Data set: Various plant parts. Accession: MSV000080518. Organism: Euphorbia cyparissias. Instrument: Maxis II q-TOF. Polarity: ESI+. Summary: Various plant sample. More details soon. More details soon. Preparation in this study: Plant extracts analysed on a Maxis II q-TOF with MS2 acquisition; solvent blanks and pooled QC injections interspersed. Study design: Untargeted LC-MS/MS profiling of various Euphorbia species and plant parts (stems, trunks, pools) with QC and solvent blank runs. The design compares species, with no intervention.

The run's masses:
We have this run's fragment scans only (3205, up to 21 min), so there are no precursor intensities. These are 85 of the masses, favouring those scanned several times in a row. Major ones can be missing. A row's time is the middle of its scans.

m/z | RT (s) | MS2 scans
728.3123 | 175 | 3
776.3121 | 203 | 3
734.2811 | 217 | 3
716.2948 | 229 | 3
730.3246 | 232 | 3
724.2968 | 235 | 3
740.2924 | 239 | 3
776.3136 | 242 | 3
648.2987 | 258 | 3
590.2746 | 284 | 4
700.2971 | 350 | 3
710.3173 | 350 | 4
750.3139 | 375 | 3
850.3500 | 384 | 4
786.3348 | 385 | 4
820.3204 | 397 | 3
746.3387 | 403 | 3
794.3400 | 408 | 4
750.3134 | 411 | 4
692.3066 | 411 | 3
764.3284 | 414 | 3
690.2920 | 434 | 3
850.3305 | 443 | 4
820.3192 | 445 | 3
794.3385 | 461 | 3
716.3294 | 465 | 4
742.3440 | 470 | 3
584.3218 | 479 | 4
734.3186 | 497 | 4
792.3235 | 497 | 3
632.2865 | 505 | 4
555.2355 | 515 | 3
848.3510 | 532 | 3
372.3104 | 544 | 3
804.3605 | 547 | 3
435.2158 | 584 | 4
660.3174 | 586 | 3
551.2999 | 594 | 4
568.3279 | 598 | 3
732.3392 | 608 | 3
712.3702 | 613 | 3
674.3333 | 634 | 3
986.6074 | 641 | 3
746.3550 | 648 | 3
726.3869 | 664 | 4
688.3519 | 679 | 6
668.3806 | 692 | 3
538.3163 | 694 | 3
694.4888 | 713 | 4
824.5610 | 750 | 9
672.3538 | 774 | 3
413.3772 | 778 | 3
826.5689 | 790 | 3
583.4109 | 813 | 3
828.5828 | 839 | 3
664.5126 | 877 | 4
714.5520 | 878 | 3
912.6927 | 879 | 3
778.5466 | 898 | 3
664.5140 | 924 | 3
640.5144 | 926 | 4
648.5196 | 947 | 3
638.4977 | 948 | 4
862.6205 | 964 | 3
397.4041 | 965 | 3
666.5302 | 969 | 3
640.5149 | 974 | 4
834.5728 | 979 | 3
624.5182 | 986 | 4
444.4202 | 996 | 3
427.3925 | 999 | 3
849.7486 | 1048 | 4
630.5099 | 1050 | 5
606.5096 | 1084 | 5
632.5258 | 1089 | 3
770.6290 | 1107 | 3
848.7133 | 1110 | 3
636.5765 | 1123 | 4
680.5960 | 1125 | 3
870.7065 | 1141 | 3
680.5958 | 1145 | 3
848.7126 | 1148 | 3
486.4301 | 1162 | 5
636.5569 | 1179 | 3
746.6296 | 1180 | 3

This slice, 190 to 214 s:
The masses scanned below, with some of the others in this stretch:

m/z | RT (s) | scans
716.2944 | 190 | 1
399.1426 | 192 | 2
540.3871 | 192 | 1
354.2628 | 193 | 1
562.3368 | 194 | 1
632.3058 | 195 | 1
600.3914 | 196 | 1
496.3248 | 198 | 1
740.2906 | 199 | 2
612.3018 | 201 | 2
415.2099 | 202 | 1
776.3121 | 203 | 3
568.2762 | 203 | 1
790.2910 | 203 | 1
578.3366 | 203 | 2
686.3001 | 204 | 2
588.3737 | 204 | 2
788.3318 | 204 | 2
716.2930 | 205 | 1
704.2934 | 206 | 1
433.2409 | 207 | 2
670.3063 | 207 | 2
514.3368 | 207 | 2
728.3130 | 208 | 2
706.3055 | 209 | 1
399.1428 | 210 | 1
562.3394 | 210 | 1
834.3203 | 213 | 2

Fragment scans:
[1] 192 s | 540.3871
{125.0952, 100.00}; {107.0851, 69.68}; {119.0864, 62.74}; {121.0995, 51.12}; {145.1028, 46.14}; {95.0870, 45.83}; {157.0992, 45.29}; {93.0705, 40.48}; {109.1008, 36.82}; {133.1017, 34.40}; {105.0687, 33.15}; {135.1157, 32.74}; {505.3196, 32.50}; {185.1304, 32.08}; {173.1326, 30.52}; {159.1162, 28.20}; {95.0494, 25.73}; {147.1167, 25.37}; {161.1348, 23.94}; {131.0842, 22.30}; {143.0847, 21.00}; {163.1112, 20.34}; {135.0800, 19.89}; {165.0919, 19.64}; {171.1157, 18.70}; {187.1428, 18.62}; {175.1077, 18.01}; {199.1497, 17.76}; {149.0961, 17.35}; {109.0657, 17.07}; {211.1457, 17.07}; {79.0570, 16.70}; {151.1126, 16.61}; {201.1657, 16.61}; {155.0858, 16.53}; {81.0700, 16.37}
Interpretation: Ion C30H54NO7+, likely [M+NH4]+ of C30H50O7; structure open.
Peak formulas, by exact mass: 173.1326: C13H17+; 171.1157: C13H15+; 165.0919: C10H13O2+; 163.1112: C11H15O+; 159.1162: C12H15+; 155.0858: C12H11+; 151.1126: C10H15O+; 149.0961: C10H13O+; 147.1167: C11H15+; 143.0847: C11H11+; 135.1157: C10H15+; 135.0800: C9H11O+; 133.1017: C10H13+; 125.0952: C8H13O+; 119.0864: C9H11+; 109.1008: C8H13+; 109.0657: C7H9O+; 107.0851: C8H11+; 105.0687: C8H9+; 95.0494: C6H7O+; 93.0705: C7H9+; 81.0700: C6H9+

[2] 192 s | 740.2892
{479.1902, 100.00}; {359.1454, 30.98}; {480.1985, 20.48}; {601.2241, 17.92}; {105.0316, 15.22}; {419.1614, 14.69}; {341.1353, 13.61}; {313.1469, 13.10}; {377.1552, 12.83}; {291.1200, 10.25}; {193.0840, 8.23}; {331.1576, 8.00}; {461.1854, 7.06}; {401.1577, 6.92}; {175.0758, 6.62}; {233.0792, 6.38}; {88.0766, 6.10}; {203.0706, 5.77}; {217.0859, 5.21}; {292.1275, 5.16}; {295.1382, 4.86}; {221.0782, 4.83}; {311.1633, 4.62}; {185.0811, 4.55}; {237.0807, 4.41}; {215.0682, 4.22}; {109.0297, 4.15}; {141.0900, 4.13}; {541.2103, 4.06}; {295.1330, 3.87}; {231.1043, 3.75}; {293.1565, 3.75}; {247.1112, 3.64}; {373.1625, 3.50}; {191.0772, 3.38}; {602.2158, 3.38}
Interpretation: [M+NH4]+ of C38H42O14; probably Kansuinine B, C=C1C(OC(=O)c2ccccc2)C(O)C(=O)C(C)(C)C2OC2C(C)C(=O)C2(OC(C)=O)C(C1OC(=O)c1ccccc1)C(OC(C)=O)C(C)(O)C2O or a near isomer.
Candidates for C38H42O14 [M+NH4]+, with the chance of each: Kansuinine B, C=C1C(OC(=O)c2ccccc2)C(O)C(=O)C(C)(C)C2OC2C(C)C(=O)C2(OC(C)=O)C(C1OC(=O)c1ccccc1)C(OC(C)=O)C(C)(O)C2O, p=0.30; kansuinin C, C=C1C(OC(=O)c2ccccc2)C(O)C(=O)C(C)(C)C2OC2C(C)C(=O)C2(O)C(C1OC(=O)c1ccccc1)C(OC(C)=O)C(C)(O)C2OC(C)=O, p=0.06; not listed, p=0.64
Peak formulas, by exact mass: 601.2241: C31H37O12+; 479.1902: C24H31O10+; 461.1854: C17H33O14+; 401.1577: C22H25O7+; 377.1552: C27H21O2+; 359.1454: C27H19O+; 331.1576: C12H27O10+; 311.1633: C20H23O3+; 295.1382: C12H23O8+; 233.0792: C13H13O4+; 217.0859: C13H13O3+; 203.0706: C12H11O3+; 185.0811: C9H13O4+; 175.0758: C11H11O2+; 141.0900: C8H13O2+; 109.0297: C6H5O2+

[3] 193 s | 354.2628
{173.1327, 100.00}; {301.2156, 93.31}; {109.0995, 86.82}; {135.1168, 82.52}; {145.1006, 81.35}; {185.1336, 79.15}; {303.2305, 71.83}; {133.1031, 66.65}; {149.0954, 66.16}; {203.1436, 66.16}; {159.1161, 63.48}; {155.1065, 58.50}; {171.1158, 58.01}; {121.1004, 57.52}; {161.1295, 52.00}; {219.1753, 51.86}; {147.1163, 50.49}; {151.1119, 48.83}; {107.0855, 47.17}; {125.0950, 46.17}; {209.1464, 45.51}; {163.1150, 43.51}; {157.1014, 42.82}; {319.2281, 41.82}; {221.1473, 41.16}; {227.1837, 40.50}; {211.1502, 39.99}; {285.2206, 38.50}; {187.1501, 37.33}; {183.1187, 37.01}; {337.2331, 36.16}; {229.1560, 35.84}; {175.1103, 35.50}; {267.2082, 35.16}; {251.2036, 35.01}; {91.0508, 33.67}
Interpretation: Ion C20H36NO4+, likely [M+NH4]+ of C20H32O4; structure open.
Peak formulas, by exact mass: 319.2281: C20H31O3+ (H2O + NH3 lost); 301.2156: C20H29O2+ (2 H2O + NH3 lost); 219.1753: C15H23O+; 185.1336: C14H17+; 173.1327: C13H17+; 171.1158: C13H15+; 159.1161: C12H15+; 157.1014: C12H13+; 155.1065: C9H15O2+; 151.1119: C10H15O+; 149.0954: C10H13O+; 147.1163: C11H15+; 145.1006: C11H13+; 135.1168: C10H15+; 125.0950: C8H13O+; 121.1004: C9H13+; 107.0855: C8H11+

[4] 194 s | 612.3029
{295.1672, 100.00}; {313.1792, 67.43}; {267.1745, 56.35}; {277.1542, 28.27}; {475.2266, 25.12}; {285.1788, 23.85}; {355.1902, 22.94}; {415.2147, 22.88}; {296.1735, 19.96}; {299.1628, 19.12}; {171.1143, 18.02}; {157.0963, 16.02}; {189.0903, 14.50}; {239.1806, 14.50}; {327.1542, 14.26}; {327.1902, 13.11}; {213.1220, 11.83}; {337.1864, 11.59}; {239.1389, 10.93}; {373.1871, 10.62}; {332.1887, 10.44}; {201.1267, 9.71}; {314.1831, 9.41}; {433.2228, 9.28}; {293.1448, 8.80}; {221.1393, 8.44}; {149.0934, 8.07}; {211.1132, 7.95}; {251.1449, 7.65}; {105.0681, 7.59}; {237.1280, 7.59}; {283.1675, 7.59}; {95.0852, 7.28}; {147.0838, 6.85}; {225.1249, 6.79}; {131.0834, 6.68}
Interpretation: Tentative composition C30H46NO12+.
Peak formulas, by exact mass: 433.2228: C24H33O7+; 373.1871: C18H29O8+; 355.1902: C22H27O4+; 337.1864: C15H29O8+; 313.1792: C20H25O3+; 299.1628: C19H23O3+; 295.1672: C20H23O2+; 283.1675: C19H23O2+; 267.1745: C19H23O+; 251.1449: C18H19O+; 239.1806: C18H23+; 237.1280: C17H17O+; 221.1393: C10H21O5+; 211.1132: C15H15O+; 201.1267: C14H17O+; 189.0903: C12H13O2+; 95.0852: C7H11+

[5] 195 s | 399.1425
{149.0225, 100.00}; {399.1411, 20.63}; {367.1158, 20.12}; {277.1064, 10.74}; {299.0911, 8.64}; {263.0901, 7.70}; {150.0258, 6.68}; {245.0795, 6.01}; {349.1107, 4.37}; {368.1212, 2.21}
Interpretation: Ion C22H23O7+, likely [M+H]+ of C22H22O7; structure open.
Peak formulas, by exact mass: 399.1411: precursor; 367.1158: C21H19O6+ (CH4O lost); 299.0911: C17H15O5+; 277.1064: C15H17O5+; 263.0901: C14H15O5+; 245.0795: C14H13O4+; 149.0225: C8H5O3+

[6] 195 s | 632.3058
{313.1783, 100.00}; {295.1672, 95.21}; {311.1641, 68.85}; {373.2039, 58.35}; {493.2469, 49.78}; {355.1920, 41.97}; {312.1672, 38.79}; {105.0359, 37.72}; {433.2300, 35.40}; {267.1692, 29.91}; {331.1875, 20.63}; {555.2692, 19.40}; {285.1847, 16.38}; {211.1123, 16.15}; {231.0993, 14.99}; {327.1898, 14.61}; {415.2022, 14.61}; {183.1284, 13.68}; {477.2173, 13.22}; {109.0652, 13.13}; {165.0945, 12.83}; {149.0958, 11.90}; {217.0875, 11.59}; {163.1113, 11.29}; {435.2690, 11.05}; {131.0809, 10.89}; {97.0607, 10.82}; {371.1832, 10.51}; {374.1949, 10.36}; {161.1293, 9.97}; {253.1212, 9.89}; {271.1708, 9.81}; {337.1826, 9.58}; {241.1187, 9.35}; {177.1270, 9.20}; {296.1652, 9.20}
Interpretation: Ion formula C33H46NO11+; adduct and structure open.
Peak formulas, by exact mass: 555.2692: C27H41NO11+•; 477.2173: C21H35NO11+•; 435.2690: C32H35O+; 433.2300: C20H35NO9+•; 374.1949: C21H28NO5+; 371.1832: C22H27O5+; 355.1920: C22H27O4+; 313.1783: C20H25O3+; 312.1672: C12H26NO8+; 311.1641: C20H23O3+; 296.1652: C19H22NO2+; 295.1672: C20H23O2+; 285.1847: C19H25O2+; 271.1708: C18H23O2+; 253.1212: C17H17O2+; 217.0875: C13H13O3+; 211.1123: C15H15O+; 177.1270: C12H17O+; 163.1113: C11H15O+; 149.0958: C10H13O+; 109.0652: C7H9O+

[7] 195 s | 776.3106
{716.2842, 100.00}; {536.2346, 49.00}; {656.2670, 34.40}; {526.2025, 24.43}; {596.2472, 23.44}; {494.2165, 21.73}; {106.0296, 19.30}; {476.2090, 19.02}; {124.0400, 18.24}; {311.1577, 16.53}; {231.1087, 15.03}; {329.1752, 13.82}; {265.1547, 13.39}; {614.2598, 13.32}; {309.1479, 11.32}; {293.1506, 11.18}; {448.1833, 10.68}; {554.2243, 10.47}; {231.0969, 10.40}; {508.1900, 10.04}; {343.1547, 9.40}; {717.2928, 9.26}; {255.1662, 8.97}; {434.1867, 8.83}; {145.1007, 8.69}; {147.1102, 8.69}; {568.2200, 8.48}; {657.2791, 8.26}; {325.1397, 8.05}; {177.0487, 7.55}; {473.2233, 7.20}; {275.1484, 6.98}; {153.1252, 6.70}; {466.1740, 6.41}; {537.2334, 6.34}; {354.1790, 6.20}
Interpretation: Tentative composition C38H50NO16+.
Peak formulas, by exact mass: 614.2598: C32H40NO11+; 596.2472: C32H38NO10+; 554.2243: C26H36NO12+; 537.2334: C27H37O11+; 536.2346: C23H38NO13+; 526.2025: C25H34O12+•; 508.1900: C17H34NO16+; 494.2165: C28H32NO7+; 473.2233: C19H37O13+; 448.1833: C19H30NO11+; 434.1867: C15H32NO13+; 343.1547: C20H23O5+; 329.1752: C20H25O4+; 309.1479: C20H21O3+; 275.1484: C13H23O6+; 145.1007: C11H13+; 124.0400: C6H6NO2+; 106.0296: C6H4NO+

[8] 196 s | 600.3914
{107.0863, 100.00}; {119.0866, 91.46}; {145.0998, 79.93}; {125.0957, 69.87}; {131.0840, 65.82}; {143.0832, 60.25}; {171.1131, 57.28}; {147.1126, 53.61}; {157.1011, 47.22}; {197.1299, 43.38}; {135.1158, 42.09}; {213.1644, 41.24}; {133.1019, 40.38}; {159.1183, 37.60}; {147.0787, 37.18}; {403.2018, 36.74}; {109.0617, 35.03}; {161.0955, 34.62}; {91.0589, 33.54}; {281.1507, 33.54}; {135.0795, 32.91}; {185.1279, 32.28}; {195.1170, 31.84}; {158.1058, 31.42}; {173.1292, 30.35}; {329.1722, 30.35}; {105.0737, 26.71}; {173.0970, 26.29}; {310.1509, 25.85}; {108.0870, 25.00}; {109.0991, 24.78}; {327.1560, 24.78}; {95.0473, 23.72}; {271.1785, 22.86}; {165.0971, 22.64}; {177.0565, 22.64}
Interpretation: Fragments with one fitting formula: 157.1011 C12H13+, 133.1019 C10H13+, 119.0866 C9H11+, 107.0863 C8H11+.

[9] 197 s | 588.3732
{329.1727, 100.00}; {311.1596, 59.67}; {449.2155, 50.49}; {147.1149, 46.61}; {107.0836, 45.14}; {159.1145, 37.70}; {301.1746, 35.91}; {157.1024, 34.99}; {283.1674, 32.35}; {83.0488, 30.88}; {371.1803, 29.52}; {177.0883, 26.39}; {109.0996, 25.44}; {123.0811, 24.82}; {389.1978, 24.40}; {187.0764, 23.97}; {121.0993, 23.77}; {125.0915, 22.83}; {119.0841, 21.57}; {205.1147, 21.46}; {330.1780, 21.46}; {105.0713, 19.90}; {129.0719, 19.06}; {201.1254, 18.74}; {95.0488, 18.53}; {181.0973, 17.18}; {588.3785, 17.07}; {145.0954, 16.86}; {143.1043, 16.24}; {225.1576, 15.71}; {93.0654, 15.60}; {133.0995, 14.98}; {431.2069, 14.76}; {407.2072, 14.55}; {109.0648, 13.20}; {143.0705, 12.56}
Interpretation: Fragments with one fitting formula: 157.1024 C12H13+, 123.0811 C8H11O+.

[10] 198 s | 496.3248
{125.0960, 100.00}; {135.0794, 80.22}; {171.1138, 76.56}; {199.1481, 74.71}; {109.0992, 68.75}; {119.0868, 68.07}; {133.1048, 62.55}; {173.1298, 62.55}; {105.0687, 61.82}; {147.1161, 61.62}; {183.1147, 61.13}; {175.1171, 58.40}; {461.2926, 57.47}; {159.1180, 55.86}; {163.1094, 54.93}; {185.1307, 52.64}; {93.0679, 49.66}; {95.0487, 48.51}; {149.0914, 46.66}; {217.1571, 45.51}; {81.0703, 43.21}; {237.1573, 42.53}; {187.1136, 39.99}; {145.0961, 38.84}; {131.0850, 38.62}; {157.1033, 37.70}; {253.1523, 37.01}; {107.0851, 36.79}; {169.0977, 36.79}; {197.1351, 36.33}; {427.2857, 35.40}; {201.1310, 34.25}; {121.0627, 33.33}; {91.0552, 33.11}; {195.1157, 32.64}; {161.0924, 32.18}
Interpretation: Ion formula C27H46NO7+; adduct and structure open.

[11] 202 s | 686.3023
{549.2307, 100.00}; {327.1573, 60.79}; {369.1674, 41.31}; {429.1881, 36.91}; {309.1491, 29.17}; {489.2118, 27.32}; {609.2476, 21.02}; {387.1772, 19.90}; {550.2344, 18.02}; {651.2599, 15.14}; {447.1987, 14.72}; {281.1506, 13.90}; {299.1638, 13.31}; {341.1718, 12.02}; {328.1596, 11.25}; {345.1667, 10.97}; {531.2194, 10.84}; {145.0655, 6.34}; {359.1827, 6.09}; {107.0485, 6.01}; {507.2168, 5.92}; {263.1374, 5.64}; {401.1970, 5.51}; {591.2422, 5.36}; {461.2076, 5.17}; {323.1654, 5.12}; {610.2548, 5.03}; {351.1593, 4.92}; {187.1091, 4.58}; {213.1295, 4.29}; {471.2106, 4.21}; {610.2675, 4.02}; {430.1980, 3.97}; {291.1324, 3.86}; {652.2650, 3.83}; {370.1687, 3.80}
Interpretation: Tentatively C=C1C(OC(C)=O)C(OC(C)=O)C(OC(C)=O)C(C)(C)C2OC(O)(C(C)C2=O)C2(OC(C)=O)CC(C)C(OC(C)=O)C2C1OC(C)=O or a related isomer (C32H44O15, [M+NH4]+).
Candidates for C32H44O15 [M+NH4]+, with the chance of each: C=C1C(OC(C)=O)C(OC(C)=O)C(OC(C)=O)C(C)(C)C2OC(O)(C(C)C2=O)C2(OC(C)=O)CC(C)C(OC(C)=O)C2C1OC(C)=O, p=0.29; not listed, p=0.71
Peak formulas, by exact mass: 651.2599: C32H43O14+ (H2O + NH3 lost); 610.2675: C26H44NO15+ (C6H4 lost); 591.2422: C30H39O12+; 549.2307: C28H37O11+; 489.2118: C26H33O9+; 447.1987: C24H31O8+; 429.1881: C24H29O7+; 401.1970: C23H29O6+; 387.1772: C22H27O6+; 369.1674: C22H25O5+; 359.1827: C21H27O5+; 351.1593: C22H23O4+; 327.1573: C20H23O4+; 323.1654: C21H23O3+; 309.1491: C20H21O3+; 299.1638: C19H23O3+; 145.0655: C10H9O+; 107.0485: C7H7O+

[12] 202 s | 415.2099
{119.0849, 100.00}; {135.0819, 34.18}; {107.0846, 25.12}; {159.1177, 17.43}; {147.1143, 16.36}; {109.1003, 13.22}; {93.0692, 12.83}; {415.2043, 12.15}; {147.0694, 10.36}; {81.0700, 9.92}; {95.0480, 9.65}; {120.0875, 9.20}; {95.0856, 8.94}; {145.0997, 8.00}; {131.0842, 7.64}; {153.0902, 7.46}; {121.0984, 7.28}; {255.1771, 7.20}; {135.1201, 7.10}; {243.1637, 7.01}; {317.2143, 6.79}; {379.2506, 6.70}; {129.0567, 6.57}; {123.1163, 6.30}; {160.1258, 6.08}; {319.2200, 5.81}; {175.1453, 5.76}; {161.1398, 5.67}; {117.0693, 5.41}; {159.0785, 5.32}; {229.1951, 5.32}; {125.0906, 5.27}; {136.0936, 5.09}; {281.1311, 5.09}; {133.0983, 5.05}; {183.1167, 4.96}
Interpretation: Tentative composition C24H31O6+.
Candidates for C24H32O7 [M+H-H2O]+, with the chance of each: COCC(Cc1ccc(OC)c(OC)c1)C(COC)Cc1cc(OC)c2c(c1)OCO2, p=0.14; not listed, p=0.86
Peak formulas, by exact mass: 281.1311: C22H17+; 229.1951: C17H25+; 183.1167: C14H15+; 159.1177: C12H15+; 153.0902: C9H13O2+; 123.1163: C9H15+; 119.0849: C9H11+; 117.0693: C9H9+; 109.1003: C8H13+; 107.0846: C8H11+; 95.0856: C7H11+; 95.0480: C6H7O+; 93.0692: C7H9+; 81.0700: C6H9+

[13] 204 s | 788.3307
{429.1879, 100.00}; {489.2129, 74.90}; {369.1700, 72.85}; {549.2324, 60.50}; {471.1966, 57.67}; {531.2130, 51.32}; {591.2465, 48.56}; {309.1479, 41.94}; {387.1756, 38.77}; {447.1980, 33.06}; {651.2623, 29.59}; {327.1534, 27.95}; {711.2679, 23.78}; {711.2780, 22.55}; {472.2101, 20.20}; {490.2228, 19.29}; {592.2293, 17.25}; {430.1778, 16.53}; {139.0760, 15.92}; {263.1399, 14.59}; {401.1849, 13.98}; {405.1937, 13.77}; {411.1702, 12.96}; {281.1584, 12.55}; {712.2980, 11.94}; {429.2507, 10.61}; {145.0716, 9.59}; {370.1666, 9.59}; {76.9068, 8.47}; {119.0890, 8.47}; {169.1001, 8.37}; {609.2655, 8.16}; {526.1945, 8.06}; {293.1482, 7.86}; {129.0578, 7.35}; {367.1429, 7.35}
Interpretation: Ion formula C36H54NO18+; adduct and structure open.
Peak formulas, by exact mass: 712.2980: C30H50NO18+ (C6H4 lost); 711.2780: C33H45NO16+•; 711.2679: C33H45NO16+•; 651.2623: C32H43O14+; 609.2655: C34H41O10+; 592.2293: C33H36O10+•; 549.2324: C28H37O11+; 489.2129: C26H33O9+; 472.2101: C26H32O8+•; 447.1980: C24H31O8+; 401.1849: C22H27NO6+•; 387.1756: C29H23O+; 370.1666: C21H24NO5+; 369.1700: C22H25O5+; 309.1479: C20H21O3+; 281.1584: C12H25O7+; 169.1001: C13H13+; 139.0760: C8H11O2+

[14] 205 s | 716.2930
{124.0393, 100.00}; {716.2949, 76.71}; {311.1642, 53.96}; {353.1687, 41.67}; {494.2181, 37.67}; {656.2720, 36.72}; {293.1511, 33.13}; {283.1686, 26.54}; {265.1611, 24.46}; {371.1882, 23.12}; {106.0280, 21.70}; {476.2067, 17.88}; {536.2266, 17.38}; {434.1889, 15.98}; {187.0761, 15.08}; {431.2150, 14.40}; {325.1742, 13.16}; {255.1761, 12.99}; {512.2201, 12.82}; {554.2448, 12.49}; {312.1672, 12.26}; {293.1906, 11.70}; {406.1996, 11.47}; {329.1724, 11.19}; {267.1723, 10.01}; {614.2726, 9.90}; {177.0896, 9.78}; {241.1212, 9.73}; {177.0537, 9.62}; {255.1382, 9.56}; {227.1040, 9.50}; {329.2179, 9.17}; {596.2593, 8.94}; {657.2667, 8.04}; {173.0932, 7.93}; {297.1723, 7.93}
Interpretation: Precursor loses C2H4O2 to 656.2720, C6H10O5 to 554.2448.

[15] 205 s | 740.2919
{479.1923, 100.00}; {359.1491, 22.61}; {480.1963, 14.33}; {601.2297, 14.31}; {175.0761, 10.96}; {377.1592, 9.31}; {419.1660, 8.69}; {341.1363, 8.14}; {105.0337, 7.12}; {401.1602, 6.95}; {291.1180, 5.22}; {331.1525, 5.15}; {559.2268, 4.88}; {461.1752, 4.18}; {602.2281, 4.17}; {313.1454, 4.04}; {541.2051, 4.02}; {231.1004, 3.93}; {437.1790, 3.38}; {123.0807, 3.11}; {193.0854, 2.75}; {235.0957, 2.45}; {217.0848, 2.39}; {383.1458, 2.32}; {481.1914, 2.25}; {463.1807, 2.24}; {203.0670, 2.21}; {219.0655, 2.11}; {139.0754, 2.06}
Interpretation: [M+NH4]+ of C38H42O14; probably Kansuinine B, C=C1C(OC(=O)c2ccccc2)C(O)C(=O)C(C)(C)C2OC2C(C)C(=O)C2(OC(C)=O)C(C1OC(=O)c1ccccc1)C(OC(C)=O)C(C)(O)C2O or a near isomer.
Candidates for C38H42O14 [M+NH4]+, with the chance of each: Kansuinine B, C=C1C(OC(=O)c2ccccc2)C(O)C(=O)C(C)(C)C2OC2C(C)C(=O)C2(OC(C)=O)C(C1OC(=O)c1ccccc1)C(OC(C)=O)C(C)(O)C2O, p=0.30; kansuinin C, C=C1C(OC(=O)c2ccccc2)C(O)C(=O)C(C)(C)C2OC2C(C)C(=O)C2(O)C(C1OC(=O)c1ccccc1)C(OC(C)=O)C(C)(O)C2OC(C)=O, p=0.06; not listed, p=0.64
Peak formulas, by exact mass: 601.2297: C31H37O12+; 541.2051: C29H33O10+; 479.1923: C24H31O10+; 401.1602: C22H25O7+; 377.1592: C20H25O7+; 359.1491: C20H23O6+; 341.1363: C20H21O5+; 331.1525: C19H23O5+; 291.1180: C23H15+; 175.0761: C11H11O2+; 105.0337: C7H5O+

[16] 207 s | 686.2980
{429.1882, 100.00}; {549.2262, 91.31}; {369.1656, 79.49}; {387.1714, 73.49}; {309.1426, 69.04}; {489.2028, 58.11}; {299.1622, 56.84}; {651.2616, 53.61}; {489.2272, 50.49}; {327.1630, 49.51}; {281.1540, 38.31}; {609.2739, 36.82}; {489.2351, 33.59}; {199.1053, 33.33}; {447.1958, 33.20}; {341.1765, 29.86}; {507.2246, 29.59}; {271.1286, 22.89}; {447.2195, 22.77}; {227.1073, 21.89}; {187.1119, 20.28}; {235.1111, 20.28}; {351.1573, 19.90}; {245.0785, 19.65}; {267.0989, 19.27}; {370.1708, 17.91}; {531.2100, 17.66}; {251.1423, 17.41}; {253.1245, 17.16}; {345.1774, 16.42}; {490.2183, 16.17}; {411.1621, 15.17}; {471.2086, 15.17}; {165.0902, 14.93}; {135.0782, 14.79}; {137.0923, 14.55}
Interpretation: Tentative composition C32H48NO15+.
Peak formulas, by exact mass: 651.2616: C32H43O14+ (H2O + NH3 lost); 609.2739: C27H45O15+ (C5H3N lost); 531.2100: C24H35O13+; 490.2183: C26H34O9+•; 489.2351: C23H37O11+; 489.2272: C30H33O6+; 471.2086: C19H35O13+; 447.2195: C21H35O10+; 429.1882: C24H29O7+; 411.1621: C20H27O9+; 369.1656: C29H21+; 351.1573: C22H23O4+; 345.1774: C13H29O10+; 341.1765: C21H25O4+; 327.1630: C13H27O9+; 299.1622: C19H23O3+; 281.1540: C19H21O2+; 251.1423: C18H19O+; 235.1111: C17H15O+; 227.1073: C15H15O2+; 187.1119: C13H15O+; 165.0902: C10H13O2+

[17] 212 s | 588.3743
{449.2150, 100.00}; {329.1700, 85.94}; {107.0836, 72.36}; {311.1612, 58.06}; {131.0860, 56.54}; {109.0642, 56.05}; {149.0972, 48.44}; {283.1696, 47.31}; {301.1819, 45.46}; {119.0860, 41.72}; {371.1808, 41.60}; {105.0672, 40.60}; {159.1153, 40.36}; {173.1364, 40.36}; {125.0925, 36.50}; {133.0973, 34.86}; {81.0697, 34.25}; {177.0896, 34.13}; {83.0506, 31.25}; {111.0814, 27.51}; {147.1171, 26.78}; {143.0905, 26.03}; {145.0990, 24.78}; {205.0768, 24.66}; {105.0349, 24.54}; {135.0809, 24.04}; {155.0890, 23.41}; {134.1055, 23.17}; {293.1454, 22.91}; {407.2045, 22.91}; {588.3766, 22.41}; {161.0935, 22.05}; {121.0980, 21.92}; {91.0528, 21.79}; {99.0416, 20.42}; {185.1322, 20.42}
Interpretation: Tentative composition C30H54NO10+. A better scan would help confirm this.

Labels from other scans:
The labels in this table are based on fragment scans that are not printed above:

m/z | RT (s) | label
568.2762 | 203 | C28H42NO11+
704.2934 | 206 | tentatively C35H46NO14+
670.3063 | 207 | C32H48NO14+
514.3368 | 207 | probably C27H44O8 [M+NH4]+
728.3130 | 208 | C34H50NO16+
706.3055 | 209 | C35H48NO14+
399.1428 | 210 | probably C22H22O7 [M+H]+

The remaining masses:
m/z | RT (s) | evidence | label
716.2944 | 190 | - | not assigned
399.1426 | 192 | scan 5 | probably C22H22O7 [M+H]+
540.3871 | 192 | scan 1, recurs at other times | probably C30H50O7 [M+NH4]+ (perhaps background, or a peak's tail)
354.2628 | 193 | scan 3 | probably C20H32O4 [M+NH4]+
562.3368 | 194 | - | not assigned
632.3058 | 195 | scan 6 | C33H46NO11+
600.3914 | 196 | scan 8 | not assigned
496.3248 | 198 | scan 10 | probably C27H46NO7+
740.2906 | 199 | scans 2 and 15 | likely Kansuinine B or an isomer, C38H42O14 [M+NH4]+
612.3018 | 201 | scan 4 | tentatively C30H46NO12+
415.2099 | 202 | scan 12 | tentatively C24H31O6+
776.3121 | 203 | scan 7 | tentatively C38H50NO16+
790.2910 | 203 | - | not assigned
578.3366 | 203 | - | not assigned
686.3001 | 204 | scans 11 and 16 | tentatively C=C1C(OC(C)=O)C(OC(C)=O)C(OC(C)=O)C(C)(C)C2OC(O)(C(C)C2=O)C2(OC(C)=O)CC(C)C(OC(C)=O)C2C1OC(C)=O or an isomer, C32H44O15 [M+NH4]+
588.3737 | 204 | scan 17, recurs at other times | tentatively C30H54NO10+ (perhaps background, or a peak's tail)
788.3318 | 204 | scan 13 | C36H54NO18+
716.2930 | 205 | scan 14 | not assigned
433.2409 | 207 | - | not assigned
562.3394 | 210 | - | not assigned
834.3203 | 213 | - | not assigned